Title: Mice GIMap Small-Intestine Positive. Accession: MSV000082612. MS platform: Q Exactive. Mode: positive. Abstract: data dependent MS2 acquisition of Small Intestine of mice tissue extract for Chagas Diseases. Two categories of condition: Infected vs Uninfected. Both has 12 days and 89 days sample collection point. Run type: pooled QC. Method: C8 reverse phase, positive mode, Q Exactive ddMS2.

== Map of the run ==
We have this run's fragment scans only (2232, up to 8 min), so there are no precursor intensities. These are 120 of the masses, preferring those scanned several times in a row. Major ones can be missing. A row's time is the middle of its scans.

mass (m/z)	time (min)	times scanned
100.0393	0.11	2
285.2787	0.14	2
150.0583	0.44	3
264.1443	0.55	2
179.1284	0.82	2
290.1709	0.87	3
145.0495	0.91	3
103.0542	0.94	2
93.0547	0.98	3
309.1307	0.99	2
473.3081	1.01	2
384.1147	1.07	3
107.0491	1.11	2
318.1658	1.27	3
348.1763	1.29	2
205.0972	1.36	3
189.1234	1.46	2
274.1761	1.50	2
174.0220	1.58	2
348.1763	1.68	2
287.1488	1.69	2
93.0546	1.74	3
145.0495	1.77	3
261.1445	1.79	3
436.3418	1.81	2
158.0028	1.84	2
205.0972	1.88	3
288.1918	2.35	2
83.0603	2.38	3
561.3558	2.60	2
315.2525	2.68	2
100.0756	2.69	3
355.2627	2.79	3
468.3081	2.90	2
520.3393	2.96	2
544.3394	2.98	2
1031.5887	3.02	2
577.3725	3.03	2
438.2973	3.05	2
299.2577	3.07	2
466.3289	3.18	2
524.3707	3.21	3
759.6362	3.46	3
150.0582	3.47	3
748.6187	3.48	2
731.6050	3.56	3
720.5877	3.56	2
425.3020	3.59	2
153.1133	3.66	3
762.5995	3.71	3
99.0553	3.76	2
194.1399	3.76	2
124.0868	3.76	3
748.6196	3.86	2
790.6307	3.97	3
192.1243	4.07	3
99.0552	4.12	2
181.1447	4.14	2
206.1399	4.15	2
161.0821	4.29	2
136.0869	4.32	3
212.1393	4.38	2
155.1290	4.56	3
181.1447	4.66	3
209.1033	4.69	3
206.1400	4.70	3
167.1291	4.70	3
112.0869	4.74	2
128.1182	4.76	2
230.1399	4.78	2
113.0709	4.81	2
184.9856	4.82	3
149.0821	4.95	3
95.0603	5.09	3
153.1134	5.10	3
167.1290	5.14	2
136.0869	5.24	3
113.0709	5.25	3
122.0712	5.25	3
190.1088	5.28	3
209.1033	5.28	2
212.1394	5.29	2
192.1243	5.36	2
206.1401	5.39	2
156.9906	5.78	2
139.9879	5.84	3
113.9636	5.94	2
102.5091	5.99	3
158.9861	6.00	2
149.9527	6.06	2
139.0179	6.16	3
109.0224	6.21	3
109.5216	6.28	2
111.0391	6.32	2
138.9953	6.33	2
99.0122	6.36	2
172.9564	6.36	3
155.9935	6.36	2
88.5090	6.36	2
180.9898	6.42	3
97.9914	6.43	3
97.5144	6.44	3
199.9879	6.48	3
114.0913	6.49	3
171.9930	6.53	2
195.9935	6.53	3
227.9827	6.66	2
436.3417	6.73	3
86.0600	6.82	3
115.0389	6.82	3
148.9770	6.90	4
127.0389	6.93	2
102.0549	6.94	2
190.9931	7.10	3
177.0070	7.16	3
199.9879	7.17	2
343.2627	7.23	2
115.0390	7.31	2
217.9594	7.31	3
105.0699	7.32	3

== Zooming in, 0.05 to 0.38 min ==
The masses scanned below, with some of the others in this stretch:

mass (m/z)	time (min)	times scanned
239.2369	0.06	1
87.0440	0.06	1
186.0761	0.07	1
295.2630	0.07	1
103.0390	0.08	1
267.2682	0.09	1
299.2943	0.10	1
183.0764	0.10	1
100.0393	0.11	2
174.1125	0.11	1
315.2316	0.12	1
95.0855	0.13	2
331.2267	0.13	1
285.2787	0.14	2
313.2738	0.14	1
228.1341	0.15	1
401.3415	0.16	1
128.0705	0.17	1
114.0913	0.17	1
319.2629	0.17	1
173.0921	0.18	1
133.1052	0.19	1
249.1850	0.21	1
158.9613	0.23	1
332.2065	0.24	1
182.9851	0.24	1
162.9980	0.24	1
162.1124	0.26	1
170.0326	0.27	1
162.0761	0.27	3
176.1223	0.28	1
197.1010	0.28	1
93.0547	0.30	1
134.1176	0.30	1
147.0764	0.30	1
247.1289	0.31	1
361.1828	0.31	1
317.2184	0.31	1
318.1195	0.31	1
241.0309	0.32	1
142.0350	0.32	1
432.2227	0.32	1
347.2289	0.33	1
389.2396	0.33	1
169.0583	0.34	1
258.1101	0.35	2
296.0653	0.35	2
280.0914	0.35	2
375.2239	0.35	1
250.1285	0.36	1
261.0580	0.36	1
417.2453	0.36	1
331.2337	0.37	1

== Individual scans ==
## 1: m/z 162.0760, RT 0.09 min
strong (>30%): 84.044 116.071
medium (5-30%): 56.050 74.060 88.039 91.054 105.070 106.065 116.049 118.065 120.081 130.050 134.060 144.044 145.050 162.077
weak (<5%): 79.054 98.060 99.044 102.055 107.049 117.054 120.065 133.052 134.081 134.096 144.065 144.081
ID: C6H11NO4, [M+H]+: Glutamic acid gamma methyl ester or an isomer (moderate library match). COC(=O)CCC(N)C(=O)O.
Assigned peaks:
- 56.050 = C3H6N+
- 84.044 = C4H6NO+
- 98.060 = C5H8NO+
- 99.044 = C5H7O2+
- 102.055 = C4H8NO2+
- 116.071 = C5H10NO2+
- 130.050 = C5H8NO3+
- 144.065 = C6H10NO3+
- 162.077 = C6H12NO4+ precursor

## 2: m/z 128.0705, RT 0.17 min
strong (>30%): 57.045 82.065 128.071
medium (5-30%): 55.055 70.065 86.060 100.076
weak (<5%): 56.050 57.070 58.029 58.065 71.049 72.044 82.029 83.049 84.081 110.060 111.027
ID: Composition C6H10NO2+; not identified further.
Assigned peaks:
- 55.055 = C4H7+
- 70.065 = C4H8N+
- 82.065 = C5H8N+
- 86.060 = C4H8NO+
- 100.076 = C5H10NO+
- 128.071 = C6H10NO2+ precursor

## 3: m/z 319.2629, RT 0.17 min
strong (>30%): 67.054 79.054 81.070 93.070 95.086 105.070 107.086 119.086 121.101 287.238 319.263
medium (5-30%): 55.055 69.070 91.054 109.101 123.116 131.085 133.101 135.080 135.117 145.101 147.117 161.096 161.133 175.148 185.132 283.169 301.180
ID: Tentatively the lipid FA 20:3;O methyl ester (C21H36O3, [M+H-H2O]+).
Assigned peaks:
- 55.055 = C4H7+
- 67.054 = C5H7+
- 69.070 = C5H9+
- 79.054 = C6H7+
- 81.070 = C6H9+
- 91.054 = C7H7+
- 93.070 = C7H9+
- 95.086 = C7H11+
- 105.070 = C8H9+
- 107.086 = C8H11+
- 109.101 = C8H13+
- 119.086 = C9H11+
- 121.101 = C9H13+
- 123.116 = C9H15+
- 131.085 = C10H11+
- 133.101 = C10H13+
- 135.080 = C9H11O+
- 135.117 = C10H15+
- 145.101 = C11H13+
- 147.117 = C11H15+
- 161.096 = C11H13O+
- 161.133 = C12H17+
- 175.148 = C13H19+
- 287.238 = C20H31O+
- 319.263 = C21H35O2+ precursor

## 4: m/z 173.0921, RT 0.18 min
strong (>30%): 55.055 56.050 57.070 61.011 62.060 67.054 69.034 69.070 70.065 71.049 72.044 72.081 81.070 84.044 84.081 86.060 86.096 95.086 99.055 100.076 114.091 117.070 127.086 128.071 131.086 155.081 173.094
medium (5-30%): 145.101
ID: Composition C7H13N2O3+; not identified further.
Assigned peaks:
- 55.055 = C4H7+
- 56.050 = C3H6N+
- 57.070 = C4H9+
- 62.060 = C2H8NO+
- 67.054 = C5H7+
- 69.034 = C4H5O+
- 69.070 = C5H9+
- 70.065 = C4H8N+
- 71.049 = C4H7O+
- 72.044 = C3H6NO+
- 72.081 = C4H10N+
- 81.070 = C6H9+
- 84.044 = C4H6NO+
- 84.081 = C5H10N+
- 86.060 = C4H8NO+
- 86.096 = C5H12N+
- 99.055 = C4H7N2O+
- 100.076 = C5H10NO+
- 114.091 = C6H12NO+
- 127.086 = C6H11N2O+
- 128.071 = C6H10NO2+
- 155.081 = C7H11N2O2+
- 173.094 = C7H13N2O3+ precursor

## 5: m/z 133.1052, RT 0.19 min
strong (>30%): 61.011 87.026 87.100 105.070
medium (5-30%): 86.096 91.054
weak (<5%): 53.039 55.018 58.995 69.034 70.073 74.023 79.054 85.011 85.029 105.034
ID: Composition C6H14NO2+; not identified further. The selected precursor is its M+1 isotope peak.

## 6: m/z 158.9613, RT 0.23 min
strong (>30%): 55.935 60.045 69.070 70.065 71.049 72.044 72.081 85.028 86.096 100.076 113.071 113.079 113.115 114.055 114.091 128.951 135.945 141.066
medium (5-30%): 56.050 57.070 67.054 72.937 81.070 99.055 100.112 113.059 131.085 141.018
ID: Likely iron adduct ion: FeC3H5NO3+.

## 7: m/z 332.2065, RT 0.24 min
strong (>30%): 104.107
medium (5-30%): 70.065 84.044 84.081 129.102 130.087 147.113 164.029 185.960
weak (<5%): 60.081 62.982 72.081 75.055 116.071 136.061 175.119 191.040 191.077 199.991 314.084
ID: Tentative composition C16H30NO6+. The call may need more than this one scan.

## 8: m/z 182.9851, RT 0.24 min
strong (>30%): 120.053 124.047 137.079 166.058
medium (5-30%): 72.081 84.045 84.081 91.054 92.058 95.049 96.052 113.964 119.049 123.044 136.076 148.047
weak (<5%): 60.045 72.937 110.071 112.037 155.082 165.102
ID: Likely inorganic or metal-containing ion. This scan alone may not settle the call.

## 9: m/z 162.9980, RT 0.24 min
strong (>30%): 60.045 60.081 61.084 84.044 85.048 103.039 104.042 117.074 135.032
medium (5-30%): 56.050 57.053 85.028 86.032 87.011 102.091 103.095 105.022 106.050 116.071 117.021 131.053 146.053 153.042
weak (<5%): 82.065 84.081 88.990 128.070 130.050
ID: No confident formula. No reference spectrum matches.

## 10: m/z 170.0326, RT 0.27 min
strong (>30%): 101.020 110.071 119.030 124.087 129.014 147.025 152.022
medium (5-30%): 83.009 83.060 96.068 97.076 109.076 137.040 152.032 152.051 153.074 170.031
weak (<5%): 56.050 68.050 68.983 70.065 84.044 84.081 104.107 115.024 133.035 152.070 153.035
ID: Tentative composition C4H9KN3O2+. Another ion of the same compound would help confirm this. Some main peaks are unassigned, so the spectrum may be mixed.

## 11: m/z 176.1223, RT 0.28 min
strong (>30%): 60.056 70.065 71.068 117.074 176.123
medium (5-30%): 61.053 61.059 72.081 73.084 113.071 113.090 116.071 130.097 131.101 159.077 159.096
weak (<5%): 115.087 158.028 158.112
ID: Composition C6H15N4O2+; not identified further. The selected precursor is its M+1 isotope peak.

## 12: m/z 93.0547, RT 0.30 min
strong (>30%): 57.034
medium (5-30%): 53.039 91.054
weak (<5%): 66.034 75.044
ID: [M+H]+ of C3H8O3, probably Glycerol, OCC(O)CO. Class: Organooxygen compounds.
Assigned peaks:
- 57.034 = C3H5O+
- 75.044 = C3H7O2+
Candidates for C3H8O3 [M+H]+, with the chance of each:
- Glycerol, OCC(O)CO (75%)
- not listed (25%)

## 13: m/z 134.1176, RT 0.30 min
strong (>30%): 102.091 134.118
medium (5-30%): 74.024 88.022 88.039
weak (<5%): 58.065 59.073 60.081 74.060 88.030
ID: Tentative composition C6H16NO2+.
Assigned peaks:
- 58.065 = C3H8N+
- 102.091 = C5H12NO+
- 134.118 = C6H16NO2+ precursor

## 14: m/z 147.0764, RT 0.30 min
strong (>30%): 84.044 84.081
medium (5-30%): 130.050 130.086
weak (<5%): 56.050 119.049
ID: Composition C5H11N2O3+; not identified further.

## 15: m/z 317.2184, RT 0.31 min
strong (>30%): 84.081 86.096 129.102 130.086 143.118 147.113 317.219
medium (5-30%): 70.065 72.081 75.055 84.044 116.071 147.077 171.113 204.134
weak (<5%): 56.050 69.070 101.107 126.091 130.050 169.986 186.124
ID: Ion C14H29N4O4+, likely [M+H]+ of C14H28N4O4; structure open. Class: Polypeptides.
Assigned peaks:
- 69.070 = C5H9+
- 70.065 = C4H8N+
- 72.081 = C4H10N+
- 75.055 = C2H7N2O+
- 84.044 = C4H6NO+
- 84.081 = C5H10N+
- 86.096 = C5H12N+
- 116.071 = C5H10NO2+
- 129.102 = C6H13N2O+
- 130.050 = C5H8NO3+
- 130.086 = C6H12NO2+
- 143.118 = C7H15N2O+
- 147.077 = C5H11N2O3+
- 147.113 = C6H15N2O2+
- 171.113 = C8H15N2O2+
- 204.134 = C8H18N3O3+
- 317.219 = C14H29N4O4+ precursor
Candidates for C14H28N4O4 [M+H]+, with the chance of each:
- leucylglycyllysine, CC(C)CC(N)C(=O)NCC(=O)NC(CCCCN)C(=O)O (9%)
- isoleucylglycyllysine, CCC(C)C(N)C(=O)NCC(=O)NC(CCCCN)C(=O)O (7%)
- glycylisoleucyllysine, CCC(C)C(NC(=O)CN)C(=O)NC(CCCCN)C(=O)O (4%)
- not listed (80%)

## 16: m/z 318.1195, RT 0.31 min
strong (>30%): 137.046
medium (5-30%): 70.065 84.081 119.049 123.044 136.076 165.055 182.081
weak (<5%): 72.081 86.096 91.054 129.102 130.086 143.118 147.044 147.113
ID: Ranked ion formulas (unconfirmed): C14H16N5O4+ 0.62; C14H24NO3S2+ 0.09. If right, neutral C14H15N5O4, [M+H]+. Under C14H16N5O4+: fragments: 182.081 C9H12NO3+, 165.055 C9H9O3+, 147.044 C9H7O2+, 137.046 C5H5N4O+, 136.076 C8H10NO+, 123.044 C7H7O2+, 119.049 C8H7O+, 91.054 C7H7+, 84.081 C5H10N+, 70.065 C4H8N+. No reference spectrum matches.

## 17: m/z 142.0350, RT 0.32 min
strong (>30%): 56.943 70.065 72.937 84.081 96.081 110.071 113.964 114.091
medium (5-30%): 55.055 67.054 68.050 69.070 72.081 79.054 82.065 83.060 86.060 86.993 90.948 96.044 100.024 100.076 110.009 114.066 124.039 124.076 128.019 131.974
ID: Mass differences fit C2H2O to 100.024. No confident formula. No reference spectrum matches.

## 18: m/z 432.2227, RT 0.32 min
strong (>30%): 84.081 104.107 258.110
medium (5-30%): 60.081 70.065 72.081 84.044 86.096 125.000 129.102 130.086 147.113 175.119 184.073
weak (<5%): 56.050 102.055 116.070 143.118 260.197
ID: By mass alone: 147.113 C6H15N2O2+, 130.086 C6H12NO2+, 129.102 C6H13N2O+, 104.107 C5H14NO+, 86.096 C5H12N+, 84.081 C5H10N+, 84.044 C4H6NO+, 72.081 C4H10N+, 70.065 C4H8N+, 60.081 C3H10N+. No confident formula. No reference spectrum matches.

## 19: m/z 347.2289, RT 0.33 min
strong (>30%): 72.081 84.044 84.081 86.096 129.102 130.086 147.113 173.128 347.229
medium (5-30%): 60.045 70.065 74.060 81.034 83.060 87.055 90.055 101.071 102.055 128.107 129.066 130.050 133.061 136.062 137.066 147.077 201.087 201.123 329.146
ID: Ion C15H31N4O5+, likely [M+H]+ of C15H30N4O5; structure open. Class: Polypeptides.
Assigned peaks:
- 60.045 = C2H6NO+
- 70.065 = C4H8N+
- 72.081 = C4H10N+
- 74.060 = C3H8NO+
- 81.034 = C5H5O+
- 83.060 = C4H7N2+
- 84.044 = C4H6NO+
- 84.081 = C5H10N+
- 86.096 = C5H12N+
- 87.055 = C3H7N2O+
- 90.055 = C3H8NO2+
- 101.071 = C4H9N2O+
- 102.055 = C4H8NO2+
- 128.107 = C7H14NO+
- 129.066 = C5H9N2O2+
- 129.102 = C6H13N2O+
- 130.050 = C5H8NO3+
- 130.086 = C6H12NO2+
- 133.061 = C4H9N2O3+
- 147.077 = C5H11N2O3+
- 147.113 = C6H15N2O2+
- 173.128 = C8H17N2O2+
- 201.087 = C8H13N2O4+
- 201.123 = C9H17N2O3+
- 347.229 = C15H31N4O5+ precursor
Candidates for C15H30N4O5 [M+H]+, with the chance of each:
- isoleucylseryllysine, CCC(C)C(N)C(=O)NC(CO)C(=O)NC(CCCCN)C(=O)O (13%)
- Leu-Ser-Lys, CC(C)CC(N)C(=O)NC(CO)C(=O)NC(CCCCN)C(=O)O (9%)
- serylisoleucyllysine, CCC(C)C(NC(=O)C(N)CO)C(=O)NC(CCCCN)C(=O)O (6%)
- serylleucyllysine, CC(C)CC(NC(=O)C(N)CO)C(=O)NC(CCCCN)C(=O)O (5%)
- not listed (67%)

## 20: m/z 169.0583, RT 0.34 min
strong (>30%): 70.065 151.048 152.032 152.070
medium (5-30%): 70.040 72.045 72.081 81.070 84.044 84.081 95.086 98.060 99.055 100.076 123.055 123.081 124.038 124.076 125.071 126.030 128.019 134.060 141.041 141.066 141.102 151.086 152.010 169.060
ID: Tentatively Glutamine, NC(=O)CCC(N)C(=O)O (C5H10N2O3, [M+Na]+). Class: Carboxylic acids and derivatives.
Assigned peaks:
- 70.065 = C4H8N+
- 72.045 = C3H6NO+
- 72.081 = C4H10N+
- 84.044 = C4H6NO+
- 98.060 = C5H8NO+
- 99.055 = C4H7N2O+
- 100.076 = C5H10NO+
- 151.048 = C5H8N2NaO2+
- 152.032 = C5H7NNaO3+
- 169.060 = C5H10N2NaO3+ precursor
Candidates for C5H10N2O3 [M+Na]+, with the chance of each:
- Glutamine, NC(=O)CCC(N)C(=O)O (52%)
- Isoglutamine, NC(=O)C(N)CCC(=O)O (5%)
- not listed (43%)

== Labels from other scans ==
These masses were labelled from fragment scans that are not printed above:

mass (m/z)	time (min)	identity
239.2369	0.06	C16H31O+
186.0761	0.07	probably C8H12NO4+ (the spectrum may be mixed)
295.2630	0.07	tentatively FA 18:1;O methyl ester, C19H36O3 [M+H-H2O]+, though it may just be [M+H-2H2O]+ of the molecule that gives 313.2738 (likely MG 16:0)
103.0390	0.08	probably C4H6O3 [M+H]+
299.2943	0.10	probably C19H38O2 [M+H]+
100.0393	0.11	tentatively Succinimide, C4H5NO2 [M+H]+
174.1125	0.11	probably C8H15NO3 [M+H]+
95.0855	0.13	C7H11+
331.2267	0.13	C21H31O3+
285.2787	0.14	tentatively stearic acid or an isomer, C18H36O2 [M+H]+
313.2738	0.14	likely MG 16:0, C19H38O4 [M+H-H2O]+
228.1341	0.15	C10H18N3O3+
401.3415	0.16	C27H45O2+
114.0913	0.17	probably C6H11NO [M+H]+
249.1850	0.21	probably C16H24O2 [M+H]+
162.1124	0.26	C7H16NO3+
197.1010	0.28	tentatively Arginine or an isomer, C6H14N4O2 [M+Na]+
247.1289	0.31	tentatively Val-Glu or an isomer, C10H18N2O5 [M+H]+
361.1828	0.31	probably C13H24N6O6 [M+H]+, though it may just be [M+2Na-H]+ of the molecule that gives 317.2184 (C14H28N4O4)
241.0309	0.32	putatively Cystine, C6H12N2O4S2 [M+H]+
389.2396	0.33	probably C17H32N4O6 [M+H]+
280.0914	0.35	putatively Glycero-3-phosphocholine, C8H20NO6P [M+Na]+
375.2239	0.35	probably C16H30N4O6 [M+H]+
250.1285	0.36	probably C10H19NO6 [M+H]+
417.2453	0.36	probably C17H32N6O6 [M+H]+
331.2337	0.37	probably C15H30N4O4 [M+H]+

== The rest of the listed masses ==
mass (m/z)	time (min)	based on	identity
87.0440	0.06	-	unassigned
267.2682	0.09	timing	probably [M+H-H2O]+ of the molecule that gives 285.2787 (tentatively stearic acid or an isomer)
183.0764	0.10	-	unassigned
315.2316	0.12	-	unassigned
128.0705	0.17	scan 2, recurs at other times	C6H10NO2+ (perhaps background, or a peak's tail)
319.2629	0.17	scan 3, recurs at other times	tentatively FA 20:3;O methyl ester, C21H36O3 [M+H-H2O]+ (perhaps background, or a peak's tail)
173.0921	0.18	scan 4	C7H13N2O3+
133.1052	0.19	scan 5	perhaps an isotope peak of C6H14NO2+
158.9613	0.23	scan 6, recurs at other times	probably an iron adduct ion (perhaps background, or a peak's tail)
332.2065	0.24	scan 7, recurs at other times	tentatively C16H30NO6+ (perhaps background, or a peak's tail)
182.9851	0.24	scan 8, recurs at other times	probably an inorganic or metal-containing ion (perhaps background, or a peak's tail)
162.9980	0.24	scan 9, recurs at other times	unassigned (perhaps background, or a peak's tail)
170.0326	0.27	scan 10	tentatively C4H9KN3O2+ (the spectrum may be mixed)
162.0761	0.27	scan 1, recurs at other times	tentatively Glutamic acid gamma methyl ester or an isomer, C6H11NO4 [M+H]+ (perhaps background, or a peak's tail)
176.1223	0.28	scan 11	perhaps an isotope peak of C6H15N4O2+
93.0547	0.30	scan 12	likely Glycerol, C3H8O3 [M+H]+
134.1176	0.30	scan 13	tentatively C6H16NO2+
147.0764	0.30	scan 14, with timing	probably [M+H]+ of the molecule that gives 169.0583 (tentatively Glutamine)
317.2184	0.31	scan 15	probably C14H28N4O4 [M+H]+
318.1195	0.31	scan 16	unassigned
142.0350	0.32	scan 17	unassigned
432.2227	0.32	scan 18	unassigned
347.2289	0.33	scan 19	probably C15H30N4O5 [M+H]+
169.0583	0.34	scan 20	tentatively Glutamine, C5H10N2O3 [M+Na]+
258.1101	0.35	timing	probably [M+H]+ of the molecule that gives 280.0914 (putatively Glycero-3-phosphocholine)
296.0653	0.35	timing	probably [M+K]+ of the molecule that gives 280.0914 (putatively Glycero-3-phosphocholine)
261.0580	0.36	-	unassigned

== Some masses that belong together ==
- At 0.14 min, 2 masses probably come from one molecule, tentatively stearic acid or an isomer (C18H36O2): 285.2787 [M+H]+ and 267.2682 [M+H-H2O]+.
- At 0.34 min, 2 masses probably come from one molecule, tentatively Glutamine (C5H10N2O3): 169.0583 [M+Na]+ and 147.0764 [M+H]+.
- At 0.35 min, 3 masses probably come from one molecule, putatively Glycero-3-phosphocholine (C8H20NO6P): 280.0914 [M+Na]+, 258.1101 [M+H]+ and 296.0653 [M+K]+.